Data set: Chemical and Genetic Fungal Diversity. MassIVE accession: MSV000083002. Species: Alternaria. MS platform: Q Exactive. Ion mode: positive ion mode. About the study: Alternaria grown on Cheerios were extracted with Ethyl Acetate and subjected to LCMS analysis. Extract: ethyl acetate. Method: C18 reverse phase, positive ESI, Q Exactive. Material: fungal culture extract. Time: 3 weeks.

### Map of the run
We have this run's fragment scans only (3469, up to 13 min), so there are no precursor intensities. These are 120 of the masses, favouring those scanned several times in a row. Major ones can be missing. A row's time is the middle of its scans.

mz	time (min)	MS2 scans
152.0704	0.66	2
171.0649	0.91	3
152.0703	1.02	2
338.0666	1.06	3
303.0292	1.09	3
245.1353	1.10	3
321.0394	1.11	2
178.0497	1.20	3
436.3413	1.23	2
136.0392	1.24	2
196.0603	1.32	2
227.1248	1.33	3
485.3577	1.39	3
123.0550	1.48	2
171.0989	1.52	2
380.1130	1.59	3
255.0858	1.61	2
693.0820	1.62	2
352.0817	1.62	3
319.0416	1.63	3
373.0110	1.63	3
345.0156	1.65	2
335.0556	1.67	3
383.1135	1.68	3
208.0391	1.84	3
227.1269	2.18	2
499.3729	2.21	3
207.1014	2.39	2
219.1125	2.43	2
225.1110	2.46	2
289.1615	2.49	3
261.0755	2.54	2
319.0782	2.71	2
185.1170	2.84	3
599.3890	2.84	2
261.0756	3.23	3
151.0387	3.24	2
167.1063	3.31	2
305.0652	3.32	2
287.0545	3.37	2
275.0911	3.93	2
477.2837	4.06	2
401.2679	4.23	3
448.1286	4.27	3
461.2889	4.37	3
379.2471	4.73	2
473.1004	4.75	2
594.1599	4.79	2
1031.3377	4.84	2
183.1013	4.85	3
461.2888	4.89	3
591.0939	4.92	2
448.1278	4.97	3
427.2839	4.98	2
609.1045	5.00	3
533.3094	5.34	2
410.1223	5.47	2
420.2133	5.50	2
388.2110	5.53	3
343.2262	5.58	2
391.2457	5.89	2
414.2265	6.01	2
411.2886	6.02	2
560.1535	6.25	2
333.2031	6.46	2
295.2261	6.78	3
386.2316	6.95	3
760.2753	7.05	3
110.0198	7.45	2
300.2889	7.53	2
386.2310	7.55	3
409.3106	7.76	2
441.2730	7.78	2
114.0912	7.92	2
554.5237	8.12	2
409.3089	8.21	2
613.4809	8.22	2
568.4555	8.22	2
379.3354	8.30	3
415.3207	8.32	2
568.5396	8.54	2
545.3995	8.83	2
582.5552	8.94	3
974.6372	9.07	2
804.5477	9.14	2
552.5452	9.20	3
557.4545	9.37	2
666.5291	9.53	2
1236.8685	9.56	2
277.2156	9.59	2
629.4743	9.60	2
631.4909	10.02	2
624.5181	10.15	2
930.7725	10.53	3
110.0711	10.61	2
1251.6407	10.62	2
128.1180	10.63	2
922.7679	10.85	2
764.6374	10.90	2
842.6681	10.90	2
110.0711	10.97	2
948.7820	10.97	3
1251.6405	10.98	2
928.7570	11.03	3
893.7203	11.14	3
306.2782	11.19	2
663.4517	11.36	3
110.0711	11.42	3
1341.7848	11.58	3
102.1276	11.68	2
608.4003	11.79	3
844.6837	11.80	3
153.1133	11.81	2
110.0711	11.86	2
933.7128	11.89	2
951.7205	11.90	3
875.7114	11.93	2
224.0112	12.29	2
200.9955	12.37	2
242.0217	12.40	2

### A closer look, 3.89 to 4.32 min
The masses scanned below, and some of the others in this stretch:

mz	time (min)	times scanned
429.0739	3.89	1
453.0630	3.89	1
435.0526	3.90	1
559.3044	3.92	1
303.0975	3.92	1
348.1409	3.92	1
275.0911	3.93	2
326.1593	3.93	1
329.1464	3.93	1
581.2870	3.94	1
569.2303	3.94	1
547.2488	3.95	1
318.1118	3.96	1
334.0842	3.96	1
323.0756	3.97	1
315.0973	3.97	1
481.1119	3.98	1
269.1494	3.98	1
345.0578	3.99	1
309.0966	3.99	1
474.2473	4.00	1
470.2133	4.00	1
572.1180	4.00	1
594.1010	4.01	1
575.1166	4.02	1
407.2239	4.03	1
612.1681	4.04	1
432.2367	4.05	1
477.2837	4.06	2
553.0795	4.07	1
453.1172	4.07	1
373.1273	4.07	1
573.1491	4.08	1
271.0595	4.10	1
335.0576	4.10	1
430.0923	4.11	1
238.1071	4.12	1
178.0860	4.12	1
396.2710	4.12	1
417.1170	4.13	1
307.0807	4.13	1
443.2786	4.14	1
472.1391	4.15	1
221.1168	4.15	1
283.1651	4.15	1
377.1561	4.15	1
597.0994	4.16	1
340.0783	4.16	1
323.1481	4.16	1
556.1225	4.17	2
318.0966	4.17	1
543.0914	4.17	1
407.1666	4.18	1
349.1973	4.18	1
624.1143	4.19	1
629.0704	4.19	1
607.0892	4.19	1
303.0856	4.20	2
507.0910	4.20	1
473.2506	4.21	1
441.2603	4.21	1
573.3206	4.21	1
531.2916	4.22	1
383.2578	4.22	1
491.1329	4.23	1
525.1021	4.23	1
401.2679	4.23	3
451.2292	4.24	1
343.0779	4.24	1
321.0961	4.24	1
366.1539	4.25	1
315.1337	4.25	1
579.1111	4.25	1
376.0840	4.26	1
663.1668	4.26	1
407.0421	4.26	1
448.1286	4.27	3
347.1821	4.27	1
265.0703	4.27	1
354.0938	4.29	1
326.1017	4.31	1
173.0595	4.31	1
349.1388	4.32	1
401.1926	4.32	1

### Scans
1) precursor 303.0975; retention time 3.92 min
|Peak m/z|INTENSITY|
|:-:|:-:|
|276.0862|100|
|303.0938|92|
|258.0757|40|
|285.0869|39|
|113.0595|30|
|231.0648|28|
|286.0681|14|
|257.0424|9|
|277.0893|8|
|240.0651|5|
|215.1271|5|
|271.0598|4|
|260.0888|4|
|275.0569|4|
Neutral losses: H2O to 285.0869, HCN to 276.0862, CH3NO to 258.0757. Formula candidates: C15H15N2O5+, score 0.89. Top candidate: [M+H]+ of C15H14N2O5. If C15H15N2O5+: assigned product ions: 285.0869 C15H13N2O4+, 276.0862 C14H14NO5+, 258.0757 C14H12NO4+, 240.0651 C14H10NO3+, 231.0648 C13H11O4+, 113.0595 C6H9O2+.

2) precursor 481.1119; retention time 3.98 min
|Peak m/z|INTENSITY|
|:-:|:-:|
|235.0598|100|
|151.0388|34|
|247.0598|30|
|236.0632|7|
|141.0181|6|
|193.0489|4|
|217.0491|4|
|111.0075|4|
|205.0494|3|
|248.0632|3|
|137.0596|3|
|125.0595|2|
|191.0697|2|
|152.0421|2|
Ion formula C25H21O10+; adduct and structure open. Confidence 0.98.
Annotated peaks: 141.0181 C6H5O4+ | 151.0388 C8H7O3+ | 193.0489 C10H9O4+ | 235.0598 C12H11O5+ | 247.0598 C13H11O5+

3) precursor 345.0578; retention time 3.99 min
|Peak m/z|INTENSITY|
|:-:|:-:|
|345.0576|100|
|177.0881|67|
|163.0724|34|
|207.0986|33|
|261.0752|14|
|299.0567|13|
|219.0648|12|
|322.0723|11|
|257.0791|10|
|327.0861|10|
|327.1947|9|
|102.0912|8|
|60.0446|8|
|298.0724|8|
Ion C15H14NaO8+, likely [M+Na]+ of C15H14O8; structure open.

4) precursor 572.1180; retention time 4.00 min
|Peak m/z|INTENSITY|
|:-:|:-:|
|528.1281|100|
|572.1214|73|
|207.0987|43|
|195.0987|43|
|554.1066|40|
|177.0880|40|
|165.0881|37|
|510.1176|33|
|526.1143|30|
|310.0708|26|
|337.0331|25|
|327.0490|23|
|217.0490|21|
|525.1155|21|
Neutral losses: H2O to 554.1066, CO2 to 528.1281.

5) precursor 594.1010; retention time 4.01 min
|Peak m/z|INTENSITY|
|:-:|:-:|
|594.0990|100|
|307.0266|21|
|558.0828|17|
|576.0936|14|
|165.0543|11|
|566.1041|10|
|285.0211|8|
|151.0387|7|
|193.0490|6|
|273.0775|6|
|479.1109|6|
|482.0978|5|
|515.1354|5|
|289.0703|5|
Ion formula C30H21NNaO11+; adduct and structure open. Another ion of the same compound would help confirm this.

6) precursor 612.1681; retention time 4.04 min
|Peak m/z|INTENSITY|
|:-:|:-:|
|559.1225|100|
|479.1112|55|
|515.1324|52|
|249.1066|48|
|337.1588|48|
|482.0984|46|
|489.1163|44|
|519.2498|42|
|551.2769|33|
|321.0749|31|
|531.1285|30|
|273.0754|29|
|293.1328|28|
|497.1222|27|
Ion formula probably C30H30NO13+. Confidence 0.81.
Annotated peaks: 273.0754 C15H13O5+ | 293.1328 C23H17+ | 321.0749 C19H13O5+ | 337.1588 C25H21O+ | 479.1112 C29H19O7+ | 482.0984 C28H18O8+• | 489.1163 C27H21O9+ | 497.1222 C29H21O8+ | 515.1324 C29H23O9+ | 531.1285 C29H23O10+ | 559.1225 C30H23O11+

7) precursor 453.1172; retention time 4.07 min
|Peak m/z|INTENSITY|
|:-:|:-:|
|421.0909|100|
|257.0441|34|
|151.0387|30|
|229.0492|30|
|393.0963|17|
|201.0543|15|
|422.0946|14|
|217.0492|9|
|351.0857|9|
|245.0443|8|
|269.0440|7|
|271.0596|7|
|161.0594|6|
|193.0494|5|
Ion C24H21O9+, likely [M+H]+ of C24H20O9; structure open. Confidence 0.99.
Annotated peaks: 151.0387 C8H7O3+ | 161.0594 C10H9O2+ | 193.0494 C10H9O4+ | 201.0543 C12H9O3+ | 217.0492 C12H9O4+ | 229.0492 C13H9O4+ | 245.0443 C13H9O5+ | 257.0441 C14H9O5+ | 269.0440 C15H9O5+ | 271.0596 C15H11O5+ | 351.0857 C20H15O6+ | 393.0963 C22H17O7+ | 421.0909 C23H17O8+

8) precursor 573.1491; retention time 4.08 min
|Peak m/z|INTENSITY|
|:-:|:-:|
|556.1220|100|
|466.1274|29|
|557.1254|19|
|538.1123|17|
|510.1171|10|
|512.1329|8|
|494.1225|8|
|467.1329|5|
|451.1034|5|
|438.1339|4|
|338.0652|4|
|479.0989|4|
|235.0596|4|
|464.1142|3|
Ion C30H25N2O10+, likely [M+NH4]+ of C30H21NO10; structure open. Confidence 0.96.
Annotated peaks: 338.0652 C18H12NO6+ | 438.1339 C27H20NO5+ | 466.1274 C28H20NO6+ | 494.1225 C29H20NO7+ | 510.1171 C29H20NO8+ | 512.1329 C29H22NO8+ | 538.1123 C30H20NO9+ | 556.1220 C30H22NO10+

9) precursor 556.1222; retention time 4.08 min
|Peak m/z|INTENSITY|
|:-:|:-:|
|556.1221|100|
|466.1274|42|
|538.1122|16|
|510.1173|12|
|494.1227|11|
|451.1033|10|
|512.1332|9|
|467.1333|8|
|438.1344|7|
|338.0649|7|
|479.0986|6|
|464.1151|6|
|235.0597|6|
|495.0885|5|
Ion C30H22NO10+, likely [M+H]+ of C30H21NO10; structure open. Confidence 0.98.
Annotated peaks: 235.0597 C12H11O5+ | 338.0649 C18H12NO6+ | 451.1033 C27H17NO6+• | 466.1274 C28H20NO6+ | 479.0986 C28H17NO7+• | 494.1227 C29H20NO7+ | 510.1173 C29H20NO8+ | 512.1332 C29H22NO8+ | 538.1122 C30H20NO9+ | 556.1221 C30H22NO10+ (precursor)

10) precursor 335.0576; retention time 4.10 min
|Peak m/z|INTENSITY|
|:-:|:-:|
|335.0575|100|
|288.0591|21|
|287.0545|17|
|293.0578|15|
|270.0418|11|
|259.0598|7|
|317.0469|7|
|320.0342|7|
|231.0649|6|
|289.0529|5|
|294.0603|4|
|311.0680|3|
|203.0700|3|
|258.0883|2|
Neutral losses: H2O to 317.0469, CH2O2 to 289.0529, CH4S to 287.0545.

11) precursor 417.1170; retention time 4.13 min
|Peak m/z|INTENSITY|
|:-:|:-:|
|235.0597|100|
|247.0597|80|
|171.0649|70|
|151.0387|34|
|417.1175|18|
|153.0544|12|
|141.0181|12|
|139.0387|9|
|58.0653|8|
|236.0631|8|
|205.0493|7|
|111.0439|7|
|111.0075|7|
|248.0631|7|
Ion C21H21O9+, likely [M+H]+ of C21H20O9; structure open. Confidence 0.96.
Annotated peaks: 111.0075 C5H3O3+ | 111.0439 C6H7O2+ | 139.0387 C7H7O3+ | 141.0181 C6H5O4+ | 151.0387 C8H7O3+ | 153.0544 C8H9O3+ | 171.0649 C8H11O4+ | 205.0493 C11H9O4+ | 235.0597 C12H11O5+ | 247.0597 C13H11O5+ | 417.1175 C21H21O9+ (precursor)

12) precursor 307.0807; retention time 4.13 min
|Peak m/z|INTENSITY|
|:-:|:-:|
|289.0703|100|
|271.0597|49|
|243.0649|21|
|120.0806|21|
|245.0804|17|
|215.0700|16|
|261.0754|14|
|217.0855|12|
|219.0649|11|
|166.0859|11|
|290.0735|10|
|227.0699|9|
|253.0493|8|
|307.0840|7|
Level 4: C15H15O7+.
Annotated peaks: 215.0700 C13H11O3+ | 217.0855 C13H13O3+ | 219.0649 C12H11O4+ | 227.0699 C14H11O3+ | 243.0649 C14H11O4+ | 245.0804 C14H13O4+ | 253.0493 C15H9O4+ | 261.0754 C14H13O5+ | 271.0597 C15H11O5+ | 289.0703 C15H13O6+ | 307.0840 C15H15O7+ (precursor)

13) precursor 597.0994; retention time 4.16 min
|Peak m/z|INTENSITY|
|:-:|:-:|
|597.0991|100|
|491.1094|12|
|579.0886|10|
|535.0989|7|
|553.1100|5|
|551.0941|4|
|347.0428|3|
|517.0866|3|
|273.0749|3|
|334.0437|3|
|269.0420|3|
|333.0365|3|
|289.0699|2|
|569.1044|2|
Ion C30H22NaO12+, likely [M+Na]+ of C30H22O12; structure open. Confidence 0.99.
Annotated peaks: 269.0420 C13H10NaO5+ | 273.0749 C15H13O5+ | 289.0699 C15H13O6+ | 333.0365 C17H10NaO6+ | 334.0437 C17H11NaO6+• | 491.1094 C28H20NaO7+ | 517.0866 C29H18NaO8+ | 535.0989 C29H20NaO9+ | 551.0941 C29H20NaO10+ | 553.1100 C29H22NaO10+ | 569.1044 C29H22NaO11+ | 579.0886 C30H20NaO11+ | 597.0991 C30H22NaO12+ (precursor)

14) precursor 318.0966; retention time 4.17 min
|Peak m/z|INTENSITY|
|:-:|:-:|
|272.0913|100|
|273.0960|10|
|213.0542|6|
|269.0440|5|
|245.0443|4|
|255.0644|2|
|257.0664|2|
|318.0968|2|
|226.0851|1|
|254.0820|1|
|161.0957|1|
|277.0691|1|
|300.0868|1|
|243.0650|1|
Ion formula C16H16NO6+; adduct and structure open. Confidence 1.00.
Annotated peaks: 213.0542 C13H9O3+ | 269.0440 C15H9O5+ | 272.0913 C15H14NO4+ | 318.0968 C16H16NO6+ (precursor)

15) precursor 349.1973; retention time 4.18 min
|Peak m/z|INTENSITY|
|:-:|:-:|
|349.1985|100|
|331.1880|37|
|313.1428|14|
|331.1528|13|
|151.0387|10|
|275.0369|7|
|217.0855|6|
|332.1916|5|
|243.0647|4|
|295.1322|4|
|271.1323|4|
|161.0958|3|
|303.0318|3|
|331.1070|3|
Ion formula probably C18H30NaO5+. A better scan would help confirm this.

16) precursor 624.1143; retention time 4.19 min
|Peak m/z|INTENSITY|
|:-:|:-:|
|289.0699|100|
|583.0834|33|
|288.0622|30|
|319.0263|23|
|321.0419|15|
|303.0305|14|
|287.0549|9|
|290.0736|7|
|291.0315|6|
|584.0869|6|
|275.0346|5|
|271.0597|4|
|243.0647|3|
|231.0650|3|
Ion C30H26NO12S+, likely [M+NH4]+ of C30H22O12S; structure open. Confidence 0.75.
Annotated peaks: 271.0597 C15H11O5+ | 287.0549 C15H11O6+ | 288.0622 C15H12O6+• | 289.0699 C15H13O6+ | 291.0315 C14H11O5S+ | 319.0263 C15H11O6S+ | 321.0419 C15H13O6S+

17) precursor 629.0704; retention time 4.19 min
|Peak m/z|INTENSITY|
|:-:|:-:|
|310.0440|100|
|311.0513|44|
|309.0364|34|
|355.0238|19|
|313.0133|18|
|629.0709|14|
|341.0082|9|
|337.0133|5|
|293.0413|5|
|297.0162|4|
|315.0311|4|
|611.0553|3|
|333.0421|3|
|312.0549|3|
Appears at about the same time as scan 16, and the two masses fit one molecule, C30H22O12S, as [M+NH4]+ there and [M+Na]+ here. The ion is then C30H22NaO12S+.

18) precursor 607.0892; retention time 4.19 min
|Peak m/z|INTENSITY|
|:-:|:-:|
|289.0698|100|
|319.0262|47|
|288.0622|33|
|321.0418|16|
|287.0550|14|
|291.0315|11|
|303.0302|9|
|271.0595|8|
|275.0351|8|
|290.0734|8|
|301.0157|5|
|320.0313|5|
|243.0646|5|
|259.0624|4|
Elutes with scan 16, and the two masses fit one molecule, C30H22O12S, as [M+NH4]+ there and [M+H]+ here. So this ion is probably C30H23O12S+.
Annotated peaks: 243.0646 C14H11O4+ | 271.0595 C15H11O5+ | 287.0550 C15H11O6+ | 288.0622 C15H12O6+• | 289.0698 C15H13O6+ | 291.0315 C14H11O5S+ | 301.0157 C15H9O5S+ | 319.0262 C15H11O6S+ | 321.0418 C15H13O6S+

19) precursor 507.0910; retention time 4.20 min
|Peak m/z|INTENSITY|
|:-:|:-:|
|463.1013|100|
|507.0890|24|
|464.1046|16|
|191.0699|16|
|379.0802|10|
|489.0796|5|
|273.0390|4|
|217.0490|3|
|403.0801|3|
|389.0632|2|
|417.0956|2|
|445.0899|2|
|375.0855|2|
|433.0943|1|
Ion formula probably C26H19O11+. Confidence 0.68.
Annotated peaks: 191.0699 C11H11O3+ | 379.0802 C21H15O7+ | 463.1013 C25H19O9+ | 489.0796 C26H17O10+ | 507.0890 C26H19O11+ (precursor)

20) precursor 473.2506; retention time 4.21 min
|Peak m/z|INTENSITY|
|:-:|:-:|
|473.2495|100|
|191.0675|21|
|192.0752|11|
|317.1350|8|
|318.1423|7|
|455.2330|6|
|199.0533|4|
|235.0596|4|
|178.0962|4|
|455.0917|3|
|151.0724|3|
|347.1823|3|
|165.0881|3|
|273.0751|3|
Ion C25H38NaO7+, likely [M+Na]+ of C25H38O7; structure open. Confidence 0.87.
Annotated peaks: 151.0724 C7H12NaO2+ | 165.0881 C8H14NaO2+ | 191.0675 C9H12NaO3+ | 235.0596 C12H11O5+ | 317.1350 C16H22NaO5+ | 318.1423 C16H23NaO5+• | 347.1823 C18H28NaO5+ | 473.2495 C25H38NaO7+ (precursor)

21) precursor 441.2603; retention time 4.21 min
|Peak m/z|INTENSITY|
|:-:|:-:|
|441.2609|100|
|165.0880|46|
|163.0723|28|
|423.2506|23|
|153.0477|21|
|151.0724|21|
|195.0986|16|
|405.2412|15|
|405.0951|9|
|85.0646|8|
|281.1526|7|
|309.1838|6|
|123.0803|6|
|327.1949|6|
Ion formula probably C25H38NaO5+. Confidence 0.61.
Annotated peaks: 85.0646 C5H9O+ | 123.0803 C8H11O+ | 151.0724 C7H12NaO2+ | 163.0723 C8H12NaO2+ | 165.0880 C8H14NaO2+ | 195.0986 C9H16NaO3+ | 327.1949 C21H27O3+ | 423.2506 C25H36NaO4+ | 441.2609 C25H38NaO5+ (precursor)

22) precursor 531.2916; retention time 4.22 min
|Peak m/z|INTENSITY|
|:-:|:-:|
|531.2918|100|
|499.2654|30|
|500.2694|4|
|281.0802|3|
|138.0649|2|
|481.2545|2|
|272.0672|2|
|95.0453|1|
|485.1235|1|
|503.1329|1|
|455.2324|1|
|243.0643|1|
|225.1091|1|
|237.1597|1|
Ion C28H44NaO8+, likely [M+Na]+ of C28H44O8; structure open. Confidence 0.96.
Annotated peaks: 281.0802 C17H13O4+ | 499.2654 C27H40NaO7+ | 531.2918 C28H44NaO8+ (precursor)

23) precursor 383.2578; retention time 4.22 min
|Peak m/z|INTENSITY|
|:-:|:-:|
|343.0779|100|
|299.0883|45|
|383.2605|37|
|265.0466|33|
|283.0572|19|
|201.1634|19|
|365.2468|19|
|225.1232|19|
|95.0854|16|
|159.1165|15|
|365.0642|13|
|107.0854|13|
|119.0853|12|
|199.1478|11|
Ion formula probably C25H35O3+. Some main peaks are unassigned, so the spectrum may be mixed.

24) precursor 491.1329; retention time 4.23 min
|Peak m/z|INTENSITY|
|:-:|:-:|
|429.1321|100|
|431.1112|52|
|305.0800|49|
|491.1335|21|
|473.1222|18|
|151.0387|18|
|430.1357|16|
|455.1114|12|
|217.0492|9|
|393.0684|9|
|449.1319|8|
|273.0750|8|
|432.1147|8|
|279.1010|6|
Ion formula probably C27H23O9+. Confidence 0.59.
Annotated peaks: 151.0387 C8H7O3+ | 217.0492 C12H9O4+ | 273.0750 C15H13O5+ | 279.1010 C18H15O3+ | 305.0800 C19H13O4+ | 429.1321 C26H21O6+ | 431.1112 C25H19O7+ | 455.1114 C27H19O7+ | 473.1222 C27H21O8+ | 491.1335 C27H23O9+ (precursor)

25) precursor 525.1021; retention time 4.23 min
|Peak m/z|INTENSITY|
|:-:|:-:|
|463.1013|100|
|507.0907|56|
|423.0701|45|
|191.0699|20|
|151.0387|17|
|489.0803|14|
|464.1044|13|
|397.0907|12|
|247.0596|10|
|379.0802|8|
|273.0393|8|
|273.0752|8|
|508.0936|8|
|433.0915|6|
Ion C26H21O12+, likely [M+H]+ of C26H20O12; structure open. Confidence 0.79.
Annotated peaks: 151.0387 C8H7O3+ | 191.0699 C11H11O3+ | 247.0596 C13H11O5+ | 273.0393 C14H9O6+ | 273.0752 C15H13O5+ | 379.0802 C21H15O7+ | 397.0907 C21H17O8+ | 423.0701 C22H15O9+ | 433.0915 C24H17O8+ | 463.1013 C25H19O9+ | 489.0803 C26H17O10+ | 507.0907 C26H19O11+

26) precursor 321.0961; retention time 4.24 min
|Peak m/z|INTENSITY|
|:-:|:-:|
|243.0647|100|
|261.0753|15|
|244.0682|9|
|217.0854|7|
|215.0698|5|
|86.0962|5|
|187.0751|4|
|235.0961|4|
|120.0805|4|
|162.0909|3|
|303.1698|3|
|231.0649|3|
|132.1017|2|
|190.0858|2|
Ion C16H17O7+, likely [M+H]+ of C16H16O7; structure open. Confidence 0.79.
Annotated peaks: 187.0751 C12H11O2+ | 215.0698 C13H11O3+ | 217.0854 C13H13O3+ | 235.0961 C13H15O4+ | 243.0647 C14H11O4+ | 261.0753 C14H13O5+

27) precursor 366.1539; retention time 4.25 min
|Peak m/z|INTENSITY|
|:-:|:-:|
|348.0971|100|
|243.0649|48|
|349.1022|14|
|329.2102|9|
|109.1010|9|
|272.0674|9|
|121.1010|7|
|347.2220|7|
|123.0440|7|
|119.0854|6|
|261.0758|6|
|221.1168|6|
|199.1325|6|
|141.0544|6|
Ion formula probably C18H24NO7+. Some main peaks are unassigned, so the spectrum may be mixed.

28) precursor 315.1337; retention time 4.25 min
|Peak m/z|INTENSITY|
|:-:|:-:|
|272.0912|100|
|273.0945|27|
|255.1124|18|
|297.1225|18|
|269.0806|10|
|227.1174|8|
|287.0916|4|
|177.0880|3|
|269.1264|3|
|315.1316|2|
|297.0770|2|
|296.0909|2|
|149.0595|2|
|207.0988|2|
Ion C17H19N2O4+, likely [M+H]+ of C17H18N2O4; structure open. A better scan would help confirm this. Confidence 0.70.
Annotated peaks: 227.1174 C14H15N2O+ | 255.1124 C15H15N2O2+ | 269.0806 C16H13O4+ | 272.0912 C15H14NO4+ | 297.1225 C17H17N2O3+ | 315.1316 C17H19N2O4+ (precursor)

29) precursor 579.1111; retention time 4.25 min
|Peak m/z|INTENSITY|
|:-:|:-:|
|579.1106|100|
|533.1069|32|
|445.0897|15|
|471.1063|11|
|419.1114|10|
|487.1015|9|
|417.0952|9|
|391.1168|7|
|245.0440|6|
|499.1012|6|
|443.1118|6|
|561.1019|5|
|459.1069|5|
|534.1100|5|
Ion C29H23O13+, likely [M+H]+ of C29H22O13; structure open. Confidence 0.97.
Annotated peaks: 245.0440 C13H9O5+ | 391.1168 C23H19O6+ | 417.0952 C24H17O7+ | 419.1114 C24H19O7+ | 443.1118 C26H19O7+ | 445.0897 C25H17O8+ | 459.1069 C26H19O8+ | 471.1063 C27H19O8+ | 487.1015 C27H19O9+ | 499.1012 C28H19O9+ | 533.1069 C28H21O11+ | 561.1019 C29H21O12+ | 579.1106 C29H23O13+ (precursor)

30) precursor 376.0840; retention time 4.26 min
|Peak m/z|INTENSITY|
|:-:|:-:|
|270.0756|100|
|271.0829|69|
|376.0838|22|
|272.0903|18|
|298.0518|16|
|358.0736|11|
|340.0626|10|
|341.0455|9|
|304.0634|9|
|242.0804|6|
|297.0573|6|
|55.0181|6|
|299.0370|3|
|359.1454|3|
Ion C18H18NO6S+, likely [M+H]+ of C18H17NO6S; structure open. Confidence 0.73.
Annotated peaks: 55.0181 C3H3O+ | 242.0804 C14H12NO3+ | 270.0756 C15H12NO4+ | 271.0829 C15H13NO4+• | 272.0903 C15H14NO4+ | 297.0573 C17H13O3S+ | 298.0518 C16H12NO3S+ | 304.0634 C15H14NO4S+ | 340.0626 C18H14NO4S+ | 358.0736 C18H16NO5S+ | 376.0838 C18H18NO6S+ (precursor)

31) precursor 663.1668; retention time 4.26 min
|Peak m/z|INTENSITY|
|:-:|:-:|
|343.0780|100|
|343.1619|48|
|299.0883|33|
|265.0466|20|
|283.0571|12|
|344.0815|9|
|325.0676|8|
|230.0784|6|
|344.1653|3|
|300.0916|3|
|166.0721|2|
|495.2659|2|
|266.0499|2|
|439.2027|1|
Elutes with scan 26, and together they fit one molecule, C16H16O7, as [M+H]+ there and [2M+Na]+ here. That would make the ion C32H32NaO14+.
Annotated peaks: 265.0466 C14H10NaO4+ | 283.0571 C14H12NaO5+ | 299.0883 C15H16NaO5+ | 325.0676 C16H14NaO6+ | 343.0780 C16H16NaO7+

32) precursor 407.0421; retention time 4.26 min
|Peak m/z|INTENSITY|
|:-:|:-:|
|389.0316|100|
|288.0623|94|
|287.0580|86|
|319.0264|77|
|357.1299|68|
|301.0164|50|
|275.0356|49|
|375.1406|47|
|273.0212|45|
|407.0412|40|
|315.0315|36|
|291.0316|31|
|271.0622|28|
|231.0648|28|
Ion formula probably C18H15O9S+. Confidence 0.77.
Annotated peaks: 231.0648 C13H11O4+ | 273.0212 C14H9O4S+ | 288.0623 C15H12O6+• | 291.0316 C14H11O5S+ | 301.0164 C15H9O5S+ | 315.0315 C16H11O5S+ | 319.0264 C15H11O6S+ | 389.0316 C18H13O8S+ | 407.0412 C18H15O9S+ (precursor)

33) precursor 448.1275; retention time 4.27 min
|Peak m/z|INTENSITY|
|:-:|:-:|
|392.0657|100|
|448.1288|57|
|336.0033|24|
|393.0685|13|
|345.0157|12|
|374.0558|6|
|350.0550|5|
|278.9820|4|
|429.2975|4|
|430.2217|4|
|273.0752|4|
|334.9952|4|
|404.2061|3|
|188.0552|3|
Likely metal adduct ion. Confidence 0.50.

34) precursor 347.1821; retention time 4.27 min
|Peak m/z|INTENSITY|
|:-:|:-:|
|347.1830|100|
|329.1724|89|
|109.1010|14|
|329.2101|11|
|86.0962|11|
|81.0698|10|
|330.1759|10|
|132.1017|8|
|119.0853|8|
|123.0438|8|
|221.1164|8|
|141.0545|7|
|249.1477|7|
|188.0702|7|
Neutral losses: H2O to 329.1724. By mass alone: 141.0545 C7H9O3+, 132.1017 C6H14NO2+, 123.0438 C7H7O2+, 119.0853 C9H11+, 109.1010 C8H13+, 86.0962 C5H12N+, 81.0698 C6H9+.

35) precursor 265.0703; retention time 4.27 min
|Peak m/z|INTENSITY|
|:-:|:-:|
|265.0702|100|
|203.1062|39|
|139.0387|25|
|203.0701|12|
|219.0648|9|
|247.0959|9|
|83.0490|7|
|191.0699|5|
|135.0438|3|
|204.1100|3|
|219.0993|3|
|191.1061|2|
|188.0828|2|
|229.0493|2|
Ion C13H13O6+, likely [M+H]+ of C13H12O6; structure open. Confidence 0.89.
Annotated peaks: 83.0490 C5H7O+ | 135.0438 C8H7O2+ | 139.0387 C7H7O3+ | 191.0699 C11H11O3+ | 203.0701 C12H11O3+ | 219.0648 C12H11O4+ | 229.0493 C13H9O4+ | 265.0702 C13H13O6+ (precursor)

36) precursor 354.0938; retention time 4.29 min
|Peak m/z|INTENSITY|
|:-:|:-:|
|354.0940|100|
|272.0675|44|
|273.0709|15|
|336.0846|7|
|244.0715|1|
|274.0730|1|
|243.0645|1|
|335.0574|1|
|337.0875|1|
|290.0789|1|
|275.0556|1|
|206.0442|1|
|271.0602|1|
Ion formula probably C17H17NNaO6+. A better scan would help confirm this. Confidence 0.81.
Annotated peaks: 336.0846 C17H15NNaO5+ | 354.0940 C17H17NNaO6+ (precursor)

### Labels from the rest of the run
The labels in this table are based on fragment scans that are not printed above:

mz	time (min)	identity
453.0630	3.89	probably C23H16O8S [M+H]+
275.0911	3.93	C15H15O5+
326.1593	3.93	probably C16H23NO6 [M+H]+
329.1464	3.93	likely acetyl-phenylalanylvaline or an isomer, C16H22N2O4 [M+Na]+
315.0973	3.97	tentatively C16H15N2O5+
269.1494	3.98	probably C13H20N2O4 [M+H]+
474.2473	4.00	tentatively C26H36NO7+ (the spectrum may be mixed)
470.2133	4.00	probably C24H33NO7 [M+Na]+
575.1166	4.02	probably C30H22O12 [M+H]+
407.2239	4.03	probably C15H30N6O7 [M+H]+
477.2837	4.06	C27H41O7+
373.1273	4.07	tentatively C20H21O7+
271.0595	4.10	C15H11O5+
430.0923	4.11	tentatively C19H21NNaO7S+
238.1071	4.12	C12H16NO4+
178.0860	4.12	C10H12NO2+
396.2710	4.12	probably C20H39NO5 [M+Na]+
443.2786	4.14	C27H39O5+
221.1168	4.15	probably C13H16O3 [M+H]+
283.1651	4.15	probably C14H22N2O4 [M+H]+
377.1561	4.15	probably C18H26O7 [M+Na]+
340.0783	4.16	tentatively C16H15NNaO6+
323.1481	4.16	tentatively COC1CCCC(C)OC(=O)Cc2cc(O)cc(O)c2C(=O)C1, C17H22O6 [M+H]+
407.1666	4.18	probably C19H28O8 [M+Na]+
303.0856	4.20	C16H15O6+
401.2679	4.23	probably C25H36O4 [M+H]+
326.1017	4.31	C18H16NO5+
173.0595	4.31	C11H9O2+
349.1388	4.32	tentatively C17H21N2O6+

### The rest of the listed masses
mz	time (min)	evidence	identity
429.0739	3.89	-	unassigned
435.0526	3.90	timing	probably [M+H-H2O]+ of the molecule that gives 453.0630 (C23H16O8S)
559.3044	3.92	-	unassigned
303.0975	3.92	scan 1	unassigned
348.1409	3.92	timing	probably [M+Na]+ of the molecule that gives 326.1593 (C16H23NO6)
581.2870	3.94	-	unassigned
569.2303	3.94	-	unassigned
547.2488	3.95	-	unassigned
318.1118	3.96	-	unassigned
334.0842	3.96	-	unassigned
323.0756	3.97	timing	probably [M+H]+ of the molecule that gives 345.0578 (C15H14O8)
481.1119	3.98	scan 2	C25H21O10+
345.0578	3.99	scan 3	probably C15H14O8 [M+Na]+
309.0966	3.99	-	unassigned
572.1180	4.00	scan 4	unassigned
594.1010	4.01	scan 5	probably C30H21NNaO11+
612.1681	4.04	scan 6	tentatively C30H30NO13+
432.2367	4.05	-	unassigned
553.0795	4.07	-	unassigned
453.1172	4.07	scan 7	probably C24H20O9 [M+H]+
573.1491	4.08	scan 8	probably C30H21NO10 [M+NH4]+
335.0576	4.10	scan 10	unassigned
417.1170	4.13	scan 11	probably C21H20O9 [M+H]+
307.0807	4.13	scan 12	C15H15O7+
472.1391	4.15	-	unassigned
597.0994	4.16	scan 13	probably C30H22O12 [M+Na]+
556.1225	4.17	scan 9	probably C30H21NO10 [M+H]+
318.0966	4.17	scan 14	C16H16NO6+
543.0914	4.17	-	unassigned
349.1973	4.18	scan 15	tentatively C18H30NaO5+
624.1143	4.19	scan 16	probably C30H22O12S [M+NH4]+
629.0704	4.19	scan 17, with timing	probably [M+Na]+ of the molecule that gives 624.1143 (C30H22O12S)
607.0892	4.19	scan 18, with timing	probably [M+H]+ of the molecule that gives 624.1143 (C30H22O12S)
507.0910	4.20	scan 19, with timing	probably [M+H-H2O]+ of the molecule that gives 525.1021 (C26H20O12)
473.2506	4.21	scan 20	probably C25H38O7 [M+Na]+
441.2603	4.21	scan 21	tentatively C25H38NaO5+
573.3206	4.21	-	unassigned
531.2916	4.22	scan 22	probably C28H44O8 [M+Na]+
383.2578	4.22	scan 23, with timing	probably [M+H-H2O]+ of the molecule that gives 401.2679 (C25H36O4)
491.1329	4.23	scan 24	tentatively C27H23O9+
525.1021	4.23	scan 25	probably C26H20O12 [M+H]+
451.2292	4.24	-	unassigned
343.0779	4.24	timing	probably [M+Na]+ of the molecule that gives 321.0961 (C16H16O7)
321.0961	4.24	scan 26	probably C16H16O7 [M+H]+
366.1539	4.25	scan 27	tentatively C18H24NO7+ (the spectrum may be mixed)
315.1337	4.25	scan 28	probably C17H18N2O4 [M+H]+
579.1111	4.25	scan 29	probably C29H22O13 [M+H]+
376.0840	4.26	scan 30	probably C18H17NO6S [M+H]+
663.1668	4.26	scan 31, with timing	probably [2M+Na]+ of the molecule that gives 321.0961 (C16H16O7)
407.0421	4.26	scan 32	tentatively C18H15O9S+
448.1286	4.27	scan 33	probably a metal adduct ion
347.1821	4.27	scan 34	unassigned
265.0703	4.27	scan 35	probably C13H12O6 [M+H]+
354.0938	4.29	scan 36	tentatively C17H17NNaO6+
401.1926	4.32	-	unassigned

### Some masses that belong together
- At 3.89 min, 2 masses probably come from one molecule, C23H16O8S: 453.0630 [M+H]+ and 435.0526 [M+H-H2O]+.
- At 3.93 min, 2 masses probably come from one molecule, C16H23NO6: 326.1593 [M+H]+ and 348.1409 [M+Na]+.
- At 3.99 min, 2 masses probably come from one molecule, C15H14O8: 345.0578 [M+Na]+ and 323.0756 [M+H]+.
- At 4.19 min, 3 masses probably come from one molecule, C30H22O12S: 624.1143 [M+NH4]+, 607.0892 [M+H]+ and 629.0704 [M+Na]+.
- At 4.23 min, 2 masses probably come from one molecule, C26H20O12: 525.1021 [M+H]+ and 507.0910 [M+H-H2O]+.
- At 4.23 min, 2 masses probably come from one molecule, C25H36O4: 401.2679 [M+H]+ and 383.2578 [M+H-H2O]+.
- At 4.24 min, 3 masses probably come from one molecule, C16H16O7: 321.0961 [M+H]+, 343.0779 [M+Na]+ and 663.1668 [2M+Na]+.